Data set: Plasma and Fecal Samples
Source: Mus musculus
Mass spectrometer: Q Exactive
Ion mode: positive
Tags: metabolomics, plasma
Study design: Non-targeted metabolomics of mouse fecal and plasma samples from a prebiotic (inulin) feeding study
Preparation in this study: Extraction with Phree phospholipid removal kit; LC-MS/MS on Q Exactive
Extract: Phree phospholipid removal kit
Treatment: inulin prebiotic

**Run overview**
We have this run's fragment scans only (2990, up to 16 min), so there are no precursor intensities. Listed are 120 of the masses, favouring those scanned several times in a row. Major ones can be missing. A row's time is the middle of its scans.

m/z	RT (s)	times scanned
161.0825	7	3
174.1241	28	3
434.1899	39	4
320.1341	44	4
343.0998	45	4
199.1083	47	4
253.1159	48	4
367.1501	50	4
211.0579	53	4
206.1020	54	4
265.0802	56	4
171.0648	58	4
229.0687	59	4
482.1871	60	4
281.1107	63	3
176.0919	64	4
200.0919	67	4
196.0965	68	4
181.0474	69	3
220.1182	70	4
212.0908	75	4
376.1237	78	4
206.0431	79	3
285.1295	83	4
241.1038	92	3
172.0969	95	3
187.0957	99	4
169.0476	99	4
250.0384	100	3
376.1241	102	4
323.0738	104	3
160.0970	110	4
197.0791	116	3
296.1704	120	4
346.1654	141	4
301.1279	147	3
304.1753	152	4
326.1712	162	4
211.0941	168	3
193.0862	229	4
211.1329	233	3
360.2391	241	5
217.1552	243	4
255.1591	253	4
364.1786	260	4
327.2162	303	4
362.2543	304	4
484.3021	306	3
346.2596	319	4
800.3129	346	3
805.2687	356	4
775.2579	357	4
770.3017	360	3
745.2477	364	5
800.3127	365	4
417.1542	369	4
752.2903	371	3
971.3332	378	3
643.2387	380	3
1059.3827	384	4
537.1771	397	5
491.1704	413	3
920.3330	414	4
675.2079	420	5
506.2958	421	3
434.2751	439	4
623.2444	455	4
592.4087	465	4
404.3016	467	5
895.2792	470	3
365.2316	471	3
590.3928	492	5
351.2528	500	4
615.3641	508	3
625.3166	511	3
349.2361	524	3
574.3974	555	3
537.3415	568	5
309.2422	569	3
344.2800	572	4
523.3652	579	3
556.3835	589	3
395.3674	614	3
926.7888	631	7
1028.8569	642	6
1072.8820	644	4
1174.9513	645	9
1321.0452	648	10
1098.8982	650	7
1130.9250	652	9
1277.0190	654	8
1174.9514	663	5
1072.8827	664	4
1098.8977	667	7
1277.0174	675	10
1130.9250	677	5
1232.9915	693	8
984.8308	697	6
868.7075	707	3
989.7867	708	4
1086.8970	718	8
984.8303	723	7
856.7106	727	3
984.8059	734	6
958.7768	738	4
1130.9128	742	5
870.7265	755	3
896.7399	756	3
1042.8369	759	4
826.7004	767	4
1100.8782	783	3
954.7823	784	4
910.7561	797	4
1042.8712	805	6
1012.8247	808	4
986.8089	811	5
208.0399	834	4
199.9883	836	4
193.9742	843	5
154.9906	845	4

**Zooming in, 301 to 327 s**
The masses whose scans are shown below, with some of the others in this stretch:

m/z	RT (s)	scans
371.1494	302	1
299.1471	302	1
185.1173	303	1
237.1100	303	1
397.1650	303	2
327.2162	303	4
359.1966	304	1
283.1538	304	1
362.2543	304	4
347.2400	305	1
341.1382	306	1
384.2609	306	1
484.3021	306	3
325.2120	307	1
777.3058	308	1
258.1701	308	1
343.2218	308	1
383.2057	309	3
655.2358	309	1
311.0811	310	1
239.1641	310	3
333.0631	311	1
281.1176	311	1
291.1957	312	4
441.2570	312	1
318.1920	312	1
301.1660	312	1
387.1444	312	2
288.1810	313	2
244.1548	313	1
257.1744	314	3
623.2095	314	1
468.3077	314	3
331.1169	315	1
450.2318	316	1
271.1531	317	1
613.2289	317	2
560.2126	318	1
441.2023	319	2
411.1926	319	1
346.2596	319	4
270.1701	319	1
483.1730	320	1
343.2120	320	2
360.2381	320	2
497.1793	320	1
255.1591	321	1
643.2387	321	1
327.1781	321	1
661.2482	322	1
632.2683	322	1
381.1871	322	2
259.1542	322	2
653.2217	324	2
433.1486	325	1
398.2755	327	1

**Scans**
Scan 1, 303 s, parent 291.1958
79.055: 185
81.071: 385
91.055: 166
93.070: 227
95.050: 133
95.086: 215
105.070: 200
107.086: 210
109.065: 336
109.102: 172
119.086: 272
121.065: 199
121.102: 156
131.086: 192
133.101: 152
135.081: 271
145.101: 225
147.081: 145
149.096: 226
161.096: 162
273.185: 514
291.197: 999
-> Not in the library, but it fragments like 8-[3-oxo-2-[(E)-pent-2-enyl]cyclopenten-1-yl]octanoic acid (CCC=CCC1=C(CCCCCCCC(=O)O)CCC1=O) offset by -2.0157 = -H2. So [M+H]+ of C18H26O3. Likely change: two fewer hydrogens (one more ring or double bond). Treat the relationship as a lead only.
Assigned peaks: 291.197: C18H27O3+ (precursor) | 273.185: C18H25O2+ | 161.096: C11H13O+ | 149.096: C10H13O+ | 147.081: C10H11O+ | 145.101: C11H13+ | 135.081: C9H11O+ | 133.101: C10H13+ | 131.086: C10H11+ | 121.102: C9H13+ | 121.065: C8H9O+ | 119.086: C9H11+ | 109.102: C8H13+ | 109.065: C7H9O+ | 107.086: C8H11+ | 105.070: C8H9+ | 95.086: C7H11+ | 95.050: C6H7O+ | 93.070: C7H9+ | 91.055: C7H7+ | 81.071: C6H9+ | 79.055: C6H7+

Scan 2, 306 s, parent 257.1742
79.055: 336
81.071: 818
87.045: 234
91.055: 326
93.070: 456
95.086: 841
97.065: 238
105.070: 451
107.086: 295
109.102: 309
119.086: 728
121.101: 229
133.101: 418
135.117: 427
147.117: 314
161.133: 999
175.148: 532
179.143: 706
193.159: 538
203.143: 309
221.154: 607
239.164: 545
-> Composition C14H25O4+; not identified further.
Assigned peaks: 239.164: C14H23O3+ | 221.154: C14H21O2+ | 203.143: C14H19O+ | 193.159: C13H21O+ | 179.143: C12H19O+ | 175.148: C13H19+ | 161.133: C12H17+ | 147.117: C11H15+ | 135.117: C10H15+ | 133.101: C10H13+ | 121.101: C9H13+ | 119.086: C9H11+ | 109.102: C8H13+ | 107.086: C8H11+ | 105.070: C8H9+ | 97.065: C6H9O+ | 95.086: C7H11+ | 93.070: C7H9+ | 91.055: C7H7+ | 87.045: C4H7O2+ | 81.071: C6H9+ | 79.055: C6H7+

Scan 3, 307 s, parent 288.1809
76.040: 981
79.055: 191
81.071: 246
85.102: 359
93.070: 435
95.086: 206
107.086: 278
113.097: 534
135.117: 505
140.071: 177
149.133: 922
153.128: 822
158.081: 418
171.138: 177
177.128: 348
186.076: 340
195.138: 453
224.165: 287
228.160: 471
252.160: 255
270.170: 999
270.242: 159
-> C14H26NO5+; most likely C14H25NO5 as [M+H]+. No structure assigned.
Assigned peaks: 270.170: C14H24NO4+ | 252.160: C14H22NO3+ | 228.160: C12H22NO3+ | 224.165: C13H22NO2+ | 195.138: C12H19O2+ | 186.076: C8H12NO4+ | 177.128: C12H17O+ | 171.138: C10H19O2+ | 158.081: C7H12NO3+ | 153.128: C10H17O+ | 149.133: C11H17+ | 140.071: C7H10NO2+ | 135.117: C10H15+ | 113.097: C7H13O+ | 107.086: C8H11+ | 95.086: C7H11+ | 93.070: C7H9+ | 85.102: C6H13+ | 81.071: C6H9+ | 79.055: C6H7+ | 76.040: C2H6NO2+

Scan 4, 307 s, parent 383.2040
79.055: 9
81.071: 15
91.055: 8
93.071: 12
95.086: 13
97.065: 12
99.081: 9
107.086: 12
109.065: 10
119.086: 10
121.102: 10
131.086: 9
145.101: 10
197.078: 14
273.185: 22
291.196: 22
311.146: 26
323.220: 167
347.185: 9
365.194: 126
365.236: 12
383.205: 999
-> C18H32NaO7+; most likely C18H32O7 as [M+Na]+. No structure assigned. A better scan would help confirm this.
Assigned peaks: 383.205: C18H32NaO7+ (precursor) | 365.194: C18H30NaO6+ | 311.146: C14H24NaO6+ | 291.196: C18H27O3+ | 197.078: C8H14NaO4+ | 145.101: C11H13+ | 131.086: C10H11+ | 121.102: C9H13+ | 119.086: C9H11+ | 109.065: C7H9O+ | 107.086: C8H11+ | 99.081: C6H11O+ | 97.065: C6H9O+ | 95.086: C7H11+ | 93.071: C7H9+ | 91.055: C7H7+ | 81.071: C6H9+ | 79.055: C6H7+

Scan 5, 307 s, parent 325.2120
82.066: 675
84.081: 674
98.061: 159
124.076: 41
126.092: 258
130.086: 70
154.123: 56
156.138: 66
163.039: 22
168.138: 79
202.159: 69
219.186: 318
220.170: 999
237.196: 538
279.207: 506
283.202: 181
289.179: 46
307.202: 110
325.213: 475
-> Composition C17H29N2O4+; not identified further.
Assigned peaks: 325.213: C17H29N2O4+ (precursor) | 307.202: C17H27N2O3+ | 283.202: C15H27N2O3+ | 279.207: C16H27N2O2+ | 237.196: C14H25N2O+ | 220.170: C14H22NO+ | 219.186: C14H23N2+ | 202.159: C14H20N+ | 168.138: C10H18NO+ | 156.138: C9H18NO+ | 154.123: C9H16NO+ | 130.086: C6H12NO2+ | 126.092: C7H12NO+ | 124.076: C7H10NO+ | 98.061: C5H8NO+ | 84.081: C5H10N+ | 82.066: C5H8N+

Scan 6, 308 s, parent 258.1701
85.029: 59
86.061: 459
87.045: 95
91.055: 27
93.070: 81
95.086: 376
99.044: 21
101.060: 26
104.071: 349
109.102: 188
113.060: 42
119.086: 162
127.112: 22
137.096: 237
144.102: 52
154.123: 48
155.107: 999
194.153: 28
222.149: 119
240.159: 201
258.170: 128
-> C13H24NO4+; most likely C13H23NO4 as [M+H]+. No structure assigned.
Assigned peaks: 258.170: C13H24NO4+ (precursor) | 240.159: C13H22NO3+ | 222.149: C13H20NO2+ | 155.107: C9H15O2+ | 154.123: C9H16NO+ | 144.102: C7H14NO2+ | 137.096: C9H13O+ | 119.086: C9H11+ | 113.060: C6H9O2+ | 109.102: C8H13+ | 104.071: C4H10NO2+ | 95.086: C7H11+ | 93.070: C7H9+ | 87.045: C4H7O2+ | 86.061: C4H8NO+ | 85.029: C4H5O2+

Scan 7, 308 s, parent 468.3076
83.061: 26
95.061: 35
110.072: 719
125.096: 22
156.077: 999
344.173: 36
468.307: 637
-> C24H42N3O6+; most likely C24H41N3O6 as [M+H]+. No structure assigned.
Assigned peaks: 468.307: C24H42N3O6+ (precursor) | 156.077: C6H10N3O2+ | 110.072: C5H8N3+

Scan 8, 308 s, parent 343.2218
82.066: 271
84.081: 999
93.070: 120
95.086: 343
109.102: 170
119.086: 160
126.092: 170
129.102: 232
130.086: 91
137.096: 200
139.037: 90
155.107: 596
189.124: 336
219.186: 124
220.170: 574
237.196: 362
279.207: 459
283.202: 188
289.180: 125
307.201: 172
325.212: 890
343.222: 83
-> C17H31N2O5+; most likely C17H30N2O5 as [M+H]+. No structure assigned. Likely class: Carboxylic acids and derivatives.
Ranked candidates for C17H30N2O5 [M+H]+: CC(=O)CCCCCCC(=O)NCCCCC(NC(C)=O)C(=O)O (in silico), p=0.10 | CCCCCC(=O)CCC(=O)NCCCCC(NC(C)=O)C(=O)O (in silico), p=0.04 | none of these, p=0.86
Assigned peaks: 343.222: C17H31N2O5+ (precursor) | 325.212: C17H29N2O4+ | 283.202: C15H27N2O3+ | 279.207: C16H27N2O2+ | 237.196: C14H25N2O+ | 220.170: C14H22NO+ | 219.186: C14H23N2+ | 189.124: C8H17N2O3+ | 155.107: C9H15O2+ | 137.096: C9H13O+ | 130.086: C6H12NO2+ | 129.102: C6H13N2O+ | 126.092: C7H12NO+ | 119.086: C9H11+ | 109.102: C8H13+ | 95.086: C7H11+ | 93.070: C7H9+ | 84.081: C5H10N+ | 82.066: C5H8N+

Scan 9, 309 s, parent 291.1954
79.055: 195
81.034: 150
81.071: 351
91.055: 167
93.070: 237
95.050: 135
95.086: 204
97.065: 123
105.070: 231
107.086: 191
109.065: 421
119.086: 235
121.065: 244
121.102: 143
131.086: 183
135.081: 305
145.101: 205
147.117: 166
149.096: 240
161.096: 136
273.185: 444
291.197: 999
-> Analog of 8-[3-oxo-2-[(E)-pent-2-enyl]cyclopenten-1-yl]octanoic acid (CCC=CCC1=C(CCCCCCCC(=O)O)CCC1=O); mass difference -2.0157, -H2. That gives C18H26O3 ([M+H]+). Most simply two fewer hydrogens (one more ring or double bond), position undetermined. Treat the relationship as a lead only.
Assigned peaks: 291.197: C18H27O3+ (precursor) | 273.185: C18H25O2+ | 161.096: C11H13O+ | 149.096: C10H13O+ | 147.117: C11H15+ | 145.101: C11H13+ | 135.081: C9H11O+ | 131.086: C10H11+ | 121.102: C9H13+ | 121.065: C8H9O+ | 119.086: C9H11+ | 109.065: C7H9O+ | 107.086: C8H11+ | 105.070: C8H9+ | 97.065: C6H9O+ | 95.086: C7H11+ | 95.050: C6H7O+ | 93.070: C7H9+ | 91.055: C7H7+ | 81.071: C6H9+ | 79.055: C6H7+

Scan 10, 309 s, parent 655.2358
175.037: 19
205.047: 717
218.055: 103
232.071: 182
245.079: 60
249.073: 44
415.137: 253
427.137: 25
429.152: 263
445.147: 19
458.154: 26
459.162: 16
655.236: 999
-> C32H40NaO13+; most likely C32H40O13 as [M+Na]+. No structure assigned.
Ranked candidates for C32H40O13 [M+Na]+: COc1cc(C(O)C(CO)Oc2c(OC)cc(C(O)C(CO)Oc3c(OC)cc(C=CCO)cc3OC)cc2OC)ccc1O (in silico), p=0.08 | COc1cc(C(O)C(CO)Oc2c(OC)cc(C=CCO)cc2OC)ccc1OC(CO)C(O)c1cc(OC)c(O)c(OC)c1 (in silico), p=0.03 | none of these, p=0.89
Assigned peaks: 655.236: C32H40NaO13+ (precursor) | 429.152: C21H26NaO8+ | 415.137: C20H24NaO8+ | 249.073: C11H14NaO5+ | 245.079: C12H14NaO4+ | 232.071: C11H13NaO4+• | 218.055: C10H11NaO4+• | 205.047: C9H10NaO4+

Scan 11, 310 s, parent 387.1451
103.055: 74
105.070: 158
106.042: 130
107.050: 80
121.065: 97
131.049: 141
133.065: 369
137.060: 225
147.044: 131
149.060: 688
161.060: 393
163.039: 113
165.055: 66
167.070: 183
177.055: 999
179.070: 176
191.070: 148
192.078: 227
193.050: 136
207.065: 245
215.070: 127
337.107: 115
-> Composition C21H23O7+; not identified further.
Assigned peaks: 337.107: C20H17O5+ | 215.070: C13H11O3+ | 207.065: C11H11O4+ | 193.050: C10H9O4+ | 192.078: C11H12O3+• | 191.070: C11H11O3+ | 179.070: C10H11O3+ | 177.055: C10H9O3+ | 167.070: C9H11O3+ | 165.055: C9H9O3+ | 163.039: C9H7O3+ | 161.060: C10H9O2+ | 149.060: C9H9O2+ | 147.044: C9H7O2+ | 137.060: C8H9O2+ | 133.065: C9H9O+ | 131.049: C9H7O+ | 121.065: C8H9O+ | 107.050: C7H7O+ | 106.042: C7H6O+• | 105.070: C8H9+ | 103.055: C8H7+

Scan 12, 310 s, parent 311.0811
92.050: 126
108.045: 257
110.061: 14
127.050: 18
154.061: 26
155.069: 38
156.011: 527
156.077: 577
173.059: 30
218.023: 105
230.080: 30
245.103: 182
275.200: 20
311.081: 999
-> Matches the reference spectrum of Sulfadimethoxine. Formula C12H14N4O4S, ion [M+H]+, structure O=S(=O)(Nc1cc(OC)nc(OC)n1)c1ccc(N)cc1.
Assigned peaks: 311.081: C12H15N4O4S+ (precursor) | 245.103: C12H13N4O2+ | 218.023: C6H8N3O4S+ (piece *S(=O)(=O)Nc1cc(OC)nc(OC)n1) | 156.077: C6H10N3O2+ (piece *Nc1cc(OC)nc(OC)n1) | 156.011: C6H6NO2S+ (piece *S(=O)(=O)c1ccc(N)cc1) | 154.061: C6H8N3O2+ (piece *Nc1cc(OC)nc(OC)n1) | 127.050: C5H7N2O2+ | 110.061: C6H8NO+ | 108.045: C6H6NO+ | 92.050: C6H6N+ (piece *c1ccc(N)cc1)

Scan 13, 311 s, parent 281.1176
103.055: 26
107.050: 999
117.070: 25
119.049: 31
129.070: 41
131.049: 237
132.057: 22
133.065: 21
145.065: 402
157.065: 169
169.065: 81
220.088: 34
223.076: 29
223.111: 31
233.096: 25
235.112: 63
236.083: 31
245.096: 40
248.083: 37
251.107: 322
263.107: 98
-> Composition C18H17O3+; not identified further.
Assigned peaks: 263.107: C18H15O2+ | 251.107: C17H15O2+ | 235.112: C17H15O+ | 169.065: C12H9O+ | 157.065: C11H9O+ | 145.065: C10H9O+ | 131.049: C9H7O+ | 129.070: C10H9+ | 107.050: C7H7O+

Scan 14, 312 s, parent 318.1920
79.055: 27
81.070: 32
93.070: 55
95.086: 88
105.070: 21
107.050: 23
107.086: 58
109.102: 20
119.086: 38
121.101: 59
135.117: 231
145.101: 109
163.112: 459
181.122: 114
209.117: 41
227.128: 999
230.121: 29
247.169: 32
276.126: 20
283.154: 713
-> C15H28NO6+; most likely C15H24O6 as [M+NH4]+. No structure assigned.
Assigned peaks: 283.154: C15H23O5+ | 227.128: C12H19O4+ | 209.117: C12H17O3+ | 181.122: C11H17O2+ | 163.112: C11H15O+ | 145.101: C11H13+ | 135.117: C10H15+ | 121.101: C9H13+ | 107.086: C8H11+ | 95.086: C7H11+ | 93.070: C7H9+

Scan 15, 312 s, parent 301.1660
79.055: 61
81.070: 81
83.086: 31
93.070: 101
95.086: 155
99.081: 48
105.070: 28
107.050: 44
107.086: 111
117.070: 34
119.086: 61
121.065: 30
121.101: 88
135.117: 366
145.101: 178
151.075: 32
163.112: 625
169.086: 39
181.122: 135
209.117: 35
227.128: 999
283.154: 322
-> Comes out with scan 14, and together they fit one molecule, C15H24O6, as [M+NH4]+ there and [M+H]+ here. That would make the ion C15H25O6+.
Assigned peaks: 283.154: C15H23O5+ | 227.128: C12H19O4+ | 181.122: C11H17O2+ | 163.112: C11H15O+ | 145.101: C11H13+ | 135.117: C10H15+ | 121.101: C9H13+ | 119.086: C9H11+ | 107.086: C8H11+ | 107.050: C7H7O+ | 99.081: C6H11O+ | 95.086: C7H11+ | 93.070: C7H9+ | 81.070: C6H9+ | 79.055: C6H7+

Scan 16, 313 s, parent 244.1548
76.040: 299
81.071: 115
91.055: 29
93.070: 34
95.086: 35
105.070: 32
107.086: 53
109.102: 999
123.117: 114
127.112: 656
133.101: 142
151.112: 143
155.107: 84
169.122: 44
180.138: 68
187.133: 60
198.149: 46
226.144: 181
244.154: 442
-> Composition C12H22NO4+; not identified further.
Assigned peaks: 244.154: C12H22NO4+ (precursor) | 226.144: C12H20NO3+ | 198.149: C11H20NO2+ | 187.133: C10H19O3+ | 180.138: C11H18NO+ | 169.122: C10H17O2+ | 155.107: C9H15O2+ | 151.112: C10H15O+ | 133.101: C10H13+ | 127.112: C8H15O+ | 123.117: C9H15+ | 109.102: C8H13+ | 107.086: C8H11+ | 81.071: C6H9+ | 76.040: C2H6NO2+

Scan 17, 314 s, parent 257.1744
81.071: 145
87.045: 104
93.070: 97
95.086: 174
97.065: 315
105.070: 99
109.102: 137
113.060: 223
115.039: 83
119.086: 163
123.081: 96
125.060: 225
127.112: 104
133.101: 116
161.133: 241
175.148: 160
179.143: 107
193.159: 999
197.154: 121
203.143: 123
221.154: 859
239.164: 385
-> Composition C14H25O4+; not identified further.
Assigned peaks: 239.164: C14H23O3+ | 221.154: C14H21O2+ | 203.143: C14H19O+ | 197.154: C12H21O2+ | 193.159: C13H21O+ | 179.143: C12H19O+ | 175.148: C13H19+ | 161.133: C12H17+ | 133.101: C10H13+ | 127.112: C8H15O+ | 125.060: C7H9O2+ | 123.081: C8H11O+ | 119.086: C9H11+ | 115.039: C5H7O3+ | 113.060: C6H9O2+ | 109.102: C8H13+ | 105.070: C8H9+ | 97.065: C6H9O+ | 95.086: C7H11+ | 93.070: C7H9+ | 87.045: C4H7O2+ | 81.071: C6H9+

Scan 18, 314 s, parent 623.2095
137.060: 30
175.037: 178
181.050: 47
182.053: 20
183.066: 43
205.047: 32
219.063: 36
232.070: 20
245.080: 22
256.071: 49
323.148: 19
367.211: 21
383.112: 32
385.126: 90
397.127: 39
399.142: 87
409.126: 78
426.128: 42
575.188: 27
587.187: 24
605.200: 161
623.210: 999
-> C31H36NaO12+; most likely C31H36O12 as [M+Na]+. No structure assigned.
Ranked candidates for C31H36O12 [M+Na]+: COc1cc(C(O)C(CO)Oc2c(OC)cc(C3Oc4c(OC)cc(C=CCO)cc4C3(O)CO)cc2OC)ccc1O (in silico), p=0.12 | COc1cc(C(O)C(CO)Oc2ccc(C3OCC(C(=O)c4cc(OC)c(O)c(OC)c4)C3CO)cc2OC)ccc1O (in silico), p=0.03 | none of these, p=0.85
Assigned peaks: 623.210: C31H36NaO12+ (precursor) | 605.200: C31H34NaO11+ | 575.188: C30H32NaO10+ | 426.128: C21H23NaO8+• | 409.126: C21H22NaO7+ | 399.142: C20H24NaO7+ | 397.127: C20H22NaO7+ | 385.126: C19H22NaO7+ | 383.112: C19H20NaO7+ | 323.148: C15H24NaO6+ | 256.071: C13H13NaO4+• | 245.080: C12H14NaO4+ | 219.063: C10H12NaO4+ | 205.047: C9H10NaO4+ | 183.066: C9H11O4+ | 181.050: C9H9O4+ | 175.037: C8H8NaO3+ | 137.060: C8H9O2+

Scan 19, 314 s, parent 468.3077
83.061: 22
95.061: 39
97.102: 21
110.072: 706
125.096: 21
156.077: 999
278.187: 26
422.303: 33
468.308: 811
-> C24H42N3O6+; most likely C24H41N3O6 as [M+H]+. No structure assigned.
Assigned peaks: 468.308: C24H42N3O6+ (precursor) | 156.077: C6H10N3O2+ | 110.072: C5H8N3+

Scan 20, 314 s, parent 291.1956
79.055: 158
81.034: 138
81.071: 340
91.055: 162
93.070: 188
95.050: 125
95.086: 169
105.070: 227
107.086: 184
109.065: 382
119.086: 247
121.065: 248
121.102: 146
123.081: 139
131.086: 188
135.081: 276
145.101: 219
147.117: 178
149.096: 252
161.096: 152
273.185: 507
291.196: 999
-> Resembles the [M+H]+ spectrum of 8-[3-oxo-2-[(E)-pent-2-enyl]cyclopenten-1-yl]octanoic acid (CCC=CCC1=C(CCCCCCCC(=O)O)CCC1=O, m/z 293.2111); the precursor differs by -H2. Ion C18H27O3+, neutral C18H26O3. Likely change: two fewer hydrogens (one more ring or double bond). The scaffold is a hypothesis.
Assigned peaks: 291.196: C18H27O3+ (precursor) | 273.185: C18H25O2+ | 161.096: C11H13O+ | 149.096: C10H13O+ | 147.117: C11H15+ | 145.101: C11H13+ | 135.081: C9H11O+ | 131.086: C10H11+ | 123.081: C8H11O+ | 121.102: C9H13+ | 121.065: C8H9O+ | 119.086: C9H11+ | 109.065: C7H9O+ | 107.086: C8H11+ | 105.070: C8H9+ | 95.086: C7H11+ | 95.050: C6H7O+ | 93.070: C7H9+ | 91.055: C7H7+ | 81.071: C6H9+ | 79.055: C6H7+

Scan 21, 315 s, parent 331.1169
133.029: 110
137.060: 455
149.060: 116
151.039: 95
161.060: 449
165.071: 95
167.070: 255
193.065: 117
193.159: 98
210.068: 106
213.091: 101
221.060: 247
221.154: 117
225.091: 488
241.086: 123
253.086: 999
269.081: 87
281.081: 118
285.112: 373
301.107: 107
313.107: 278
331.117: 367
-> C18H19O6+; most likely C18H18O6 as [M+H]+. No structure assigned.
Ranked candidates for C18H18O6 [M+H]+: Ficusal, COc1cc(C2Oc3c(OC)cc(C=O)cc3C2CO)ccc1O, p=0.34 | COc1cc(O)cc(C2Oc3c(OC)cc(C=O)cc3C2CO)c1, p=0.05 | 3,4-bis(4-hydroxy-3-methoxyphenyl)oxolan-2-one, COc1cc(C2COC(=O)C2c2ccc(O)c(OC)c2)ccc1O, p=0.05 | none of these, p=0.56
Assigned peaks: 331.117: C18H19O6+ (precursor) | 313.107: C18H17O5+ | 301.107: C17H17O5+ | 281.081: C17H13O4+ | 269.081: C16H13O4+ | 253.086: C16H13O3+ | 241.086: C15H13O3+ | 225.091: C15H13O2+ | 221.060: C15H9O2+ | 213.091: C14H13O2+ | 210.068: C14H10O2+• | 193.065: C14H9O+ | 167.070: C9H11O3+ | 165.071: C13H9+ | 161.060: C10H9O2+ | 151.039: C8H7O3+ | 149.060: C9H9O2+ | 137.060: C8H9O2+ | 133.029: C8H5O2+

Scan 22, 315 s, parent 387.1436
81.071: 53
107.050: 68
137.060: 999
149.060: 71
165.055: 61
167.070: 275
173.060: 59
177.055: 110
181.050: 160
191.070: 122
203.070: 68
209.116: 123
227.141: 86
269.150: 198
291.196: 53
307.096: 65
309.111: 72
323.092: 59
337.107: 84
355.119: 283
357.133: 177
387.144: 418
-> Composition C21H23O7+; not identified further.
Assigned peaks: 387.144: C21H23O7+ (precursor) | 357.133: C20H21O6+ | 355.119: C20H19O6+ | 337.107: C20H17O5+ | 323.092: C19H15O5+ | 203.070: C12H11O3+ | 191.070: C11H11O3+ | 181.050: C9H9O4+ | 177.055: C10H9O3+ | 173.060: C11H9O2+ | 167.070: C9H11O3+ | 165.055: C9H9O3+ | 149.060: C9H9O2+ | 137.060: C8H9O2+ | 107.050: C7H7O+ | 81.071: C6H9+

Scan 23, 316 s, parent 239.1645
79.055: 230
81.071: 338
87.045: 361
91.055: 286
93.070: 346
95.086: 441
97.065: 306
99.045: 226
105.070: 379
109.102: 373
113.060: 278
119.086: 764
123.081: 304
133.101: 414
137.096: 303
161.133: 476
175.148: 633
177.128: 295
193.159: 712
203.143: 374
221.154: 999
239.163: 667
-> Composition C14H23O3+; not identified further.
Assigned peaks: 239.163: C14H23O3+ (precursor) | 221.154: C14H21O2+ | 203.143: C14H19O+ | 193.159: C13H21O+ | 177.128: C12H17O+ | 175.148: C13H19+ | 161.133: C12H17+ | 137.096: C9H13O+ | 133.101: C10H13+ | 123.081: C8H11O+ | 119.086: C9H11+ | 113.060: C6H9O2+ | 109.102: C8H13+ | 105.070: C8H9+ | 99.045: C5H7O2+ | 97.065: C6H9O+ | 95.086: C7H11+ | 93.070: C7H9+ | 91.055: C7H7+ | 87.045: C4H7O2+ | 81.071: C6H9+ | 79.055: C6H7+

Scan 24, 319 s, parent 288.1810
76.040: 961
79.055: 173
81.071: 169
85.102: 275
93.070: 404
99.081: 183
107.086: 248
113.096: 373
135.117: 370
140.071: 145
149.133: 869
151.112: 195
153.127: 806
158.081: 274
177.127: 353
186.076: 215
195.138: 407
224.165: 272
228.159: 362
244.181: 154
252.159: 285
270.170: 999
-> C14H26NO5+; most likely C14H25NO5 as [M+H]+. No structure assigned.
Assigned peaks: 270.170: C14H24NO4+ | 252.159: C14H22NO3+ | 228.159: C12H22NO3+ | 224.165: C13H22NO2+ | 195.138: C12H19O2+ | 186.076: C8H12NO4+ | 177.127: C12H17O+ | 158.081: C7H12NO3+ | 153.127: C10H17O+ | 151.112: C10H15O+ | 149.133: C11H17+ | 140.071: C7H10NO2+ | 135.117: C10H15+ | 113.096: C7H13O+ | 107.086: C8H11+ | 99.081: C6H11O+ | 93.070: C7H9+ | 85.102: C6H13+ | 81.071: C6H9+ | 79.055: C6H7+ | 76.040: C2H6NO2+

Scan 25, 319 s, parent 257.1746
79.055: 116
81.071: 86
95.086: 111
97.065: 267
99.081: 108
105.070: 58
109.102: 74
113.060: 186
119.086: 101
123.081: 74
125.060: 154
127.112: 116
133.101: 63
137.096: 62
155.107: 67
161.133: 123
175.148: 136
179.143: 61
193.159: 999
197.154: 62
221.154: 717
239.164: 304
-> Composition C14H25O4+; not identified further.
Assigned peaks: 239.164: C14H23O3+ | 221.154: C14H21O2+ | 197.154: C12H21O2+ | 193.159: C13H21O+ | 179.143: C12H19O+ | 175.148: C13H19+ | 161.133: C12H17+ | 155.107: C9H15O2+ | 137.096: C9H13O+ | 133.101: C10H13+ | 127.112: C8H15O+ | 125.060: C7H9O2+ | 123.081: C8H11O+ | 119.086: C9H11+ | 113.060: C6H9O2+ | 109.102: C8H13+ | 105.070: C8H9+ | 99.081: C6H11O+ | 97.065: C6H9O+ | 95.086: C7H11+ | 81.071: C6H9+ | 79.055: C6H7+

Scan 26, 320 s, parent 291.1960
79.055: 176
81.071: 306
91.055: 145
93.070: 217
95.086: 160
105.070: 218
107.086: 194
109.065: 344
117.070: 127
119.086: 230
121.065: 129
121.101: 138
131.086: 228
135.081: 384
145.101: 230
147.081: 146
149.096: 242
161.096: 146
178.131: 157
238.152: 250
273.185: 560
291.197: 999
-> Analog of 8-[3-oxo-2-[(E)-pent-2-enyl]cyclopenten-1-yl]octanoic acid (CCC=CCC1=C(CCCCCCCC(=O)O)CCC1=O); mass difference -2.0157, -H2. Ion C18H27O3+, neutral C18H26O3. The link is tentative.
Assigned peaks: 291.197: C18H27O3+ (precursor) | 273.185: C18H25O2+ | 161.096: C11H13O+ | 149.096: C10H13O+ | 147.081: C10H11O+ | 145.101: C11H13+ | 135.081: C9H11O+ | 131.086: C10H11+ | 121.101: C9H13+ | 121.065: C8H9O+ | 119.086: C9H11+ | 117.070: C9H9+ | 109.065: C7H9O+ | 107.086: C8H11+ | 105.070: C8H9+ | 95.086: C7H11+ | 93.070: C7H9+ | 91.055: C7H7+ | 81.071: C6H9+ | 79.055: C6H7+

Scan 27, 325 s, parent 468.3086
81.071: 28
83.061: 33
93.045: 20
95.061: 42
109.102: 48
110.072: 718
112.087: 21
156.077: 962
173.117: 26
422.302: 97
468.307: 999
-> C24H42N3O6+; most likely C24H41N3O6 as [M+H]+. No structure assigned.
Assigned peaks: 468.307: C24H42N3O6+ (precursor) | 422.302: C23H40N3O4+ | 156.077: C6H10N3O2+ | 110.072: C5H8N3+ | 109.102: C8H13+ | 95.061: C5H7N2+

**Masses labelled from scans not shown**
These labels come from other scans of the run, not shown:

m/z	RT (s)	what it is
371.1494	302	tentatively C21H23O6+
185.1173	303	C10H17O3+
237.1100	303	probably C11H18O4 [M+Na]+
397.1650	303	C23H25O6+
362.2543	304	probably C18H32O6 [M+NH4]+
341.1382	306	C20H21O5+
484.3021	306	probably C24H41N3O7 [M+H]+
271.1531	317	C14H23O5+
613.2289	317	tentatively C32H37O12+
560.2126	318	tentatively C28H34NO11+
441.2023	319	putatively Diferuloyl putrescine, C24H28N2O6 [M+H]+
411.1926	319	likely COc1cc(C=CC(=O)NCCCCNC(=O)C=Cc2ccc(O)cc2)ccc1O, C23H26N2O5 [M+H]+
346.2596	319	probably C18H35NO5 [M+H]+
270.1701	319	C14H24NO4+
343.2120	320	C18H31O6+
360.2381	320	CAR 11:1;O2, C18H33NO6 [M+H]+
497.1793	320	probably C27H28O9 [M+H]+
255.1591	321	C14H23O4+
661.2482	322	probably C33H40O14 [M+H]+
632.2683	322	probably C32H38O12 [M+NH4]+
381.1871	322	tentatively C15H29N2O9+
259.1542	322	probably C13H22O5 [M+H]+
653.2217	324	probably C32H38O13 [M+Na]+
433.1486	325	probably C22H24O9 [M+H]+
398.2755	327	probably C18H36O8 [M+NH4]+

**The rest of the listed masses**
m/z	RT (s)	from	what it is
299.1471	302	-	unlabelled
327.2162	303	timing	probably [M+H-H2O]+ of the molecule that gives 362.2543 (C18H32O6)
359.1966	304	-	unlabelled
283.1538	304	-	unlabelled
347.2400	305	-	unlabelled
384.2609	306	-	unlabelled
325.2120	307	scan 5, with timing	probably [M+H-H2O]+ of the molecule that gives 343.2218 (C17H30N2O5)
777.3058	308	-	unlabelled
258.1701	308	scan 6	probably C13H23NO4 [M+H]+
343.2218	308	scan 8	probably C17H30N2O5 [M+H]+
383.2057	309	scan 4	probably C18H32O7 [M+Na]+
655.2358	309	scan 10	probably C32H40O13 [M+Na]+
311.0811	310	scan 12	putatively Sulfadimethoxine, C12H14N4O4S [M+H]+, often an added standard
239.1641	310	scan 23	C14H23O3+
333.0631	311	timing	probably [M+Na]+ of the molecule that gives 311.0811 (putatively Sulfadimethoxine), often an added standard
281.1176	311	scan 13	C18H17O3+
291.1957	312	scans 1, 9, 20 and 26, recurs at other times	probably C18H26O3 [M+H]+ (perhaps background, or a peak's tail)
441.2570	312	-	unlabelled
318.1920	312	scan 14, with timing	probably [M+NH4]+ of the molecule that gives 301.1660 (C15H24O6)
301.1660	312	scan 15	probably C15H24O6 [M+H]+
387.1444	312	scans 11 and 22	C21H23O7+
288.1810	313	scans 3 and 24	probably C14H25NO5 [M+H]+
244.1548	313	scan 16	C12H22NO4+
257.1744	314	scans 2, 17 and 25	C14H25O4+
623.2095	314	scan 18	probably C31H36O12 [M+Na]+
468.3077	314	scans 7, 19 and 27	probably C24H41N3O6 [M+H]+
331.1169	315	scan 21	probably C18H18O6 [M+H]+
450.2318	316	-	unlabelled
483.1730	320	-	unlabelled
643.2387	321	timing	probably [M+H-H2O]+ of the molecule that gives 661.2482 (C33H40O14)
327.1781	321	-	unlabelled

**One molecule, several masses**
- At 304 s, 2 masses probably come from one molecule, C18H32O6: 362.2543 [M+NH4]+ and 327.2162 [M+H-H2O]+.
- At 308 s, 2 masses probably come from one molecule, C17H30N2O5: 343.2218 [M+H]+ and 325.2120 [M+H-H2O]+.
- At 310 s, 2 masses probably come from one molecule, putatively Sulfadimethoxine (C12H14N4O4S), often an added standard: 311.0811 [M+H]+ and 333.0631 [M+Na]+.
- At 312 s, 2 masses probably come from one molecule, C15H24O6: 301.1660 [M+H]+ and 318.1920 [M+NH4]+.
- At 322 s, 2 masses probably come from one molecule, C33H40O14: 661.2482 [M+H]+ and 643.2387 [M+H-H2O]+.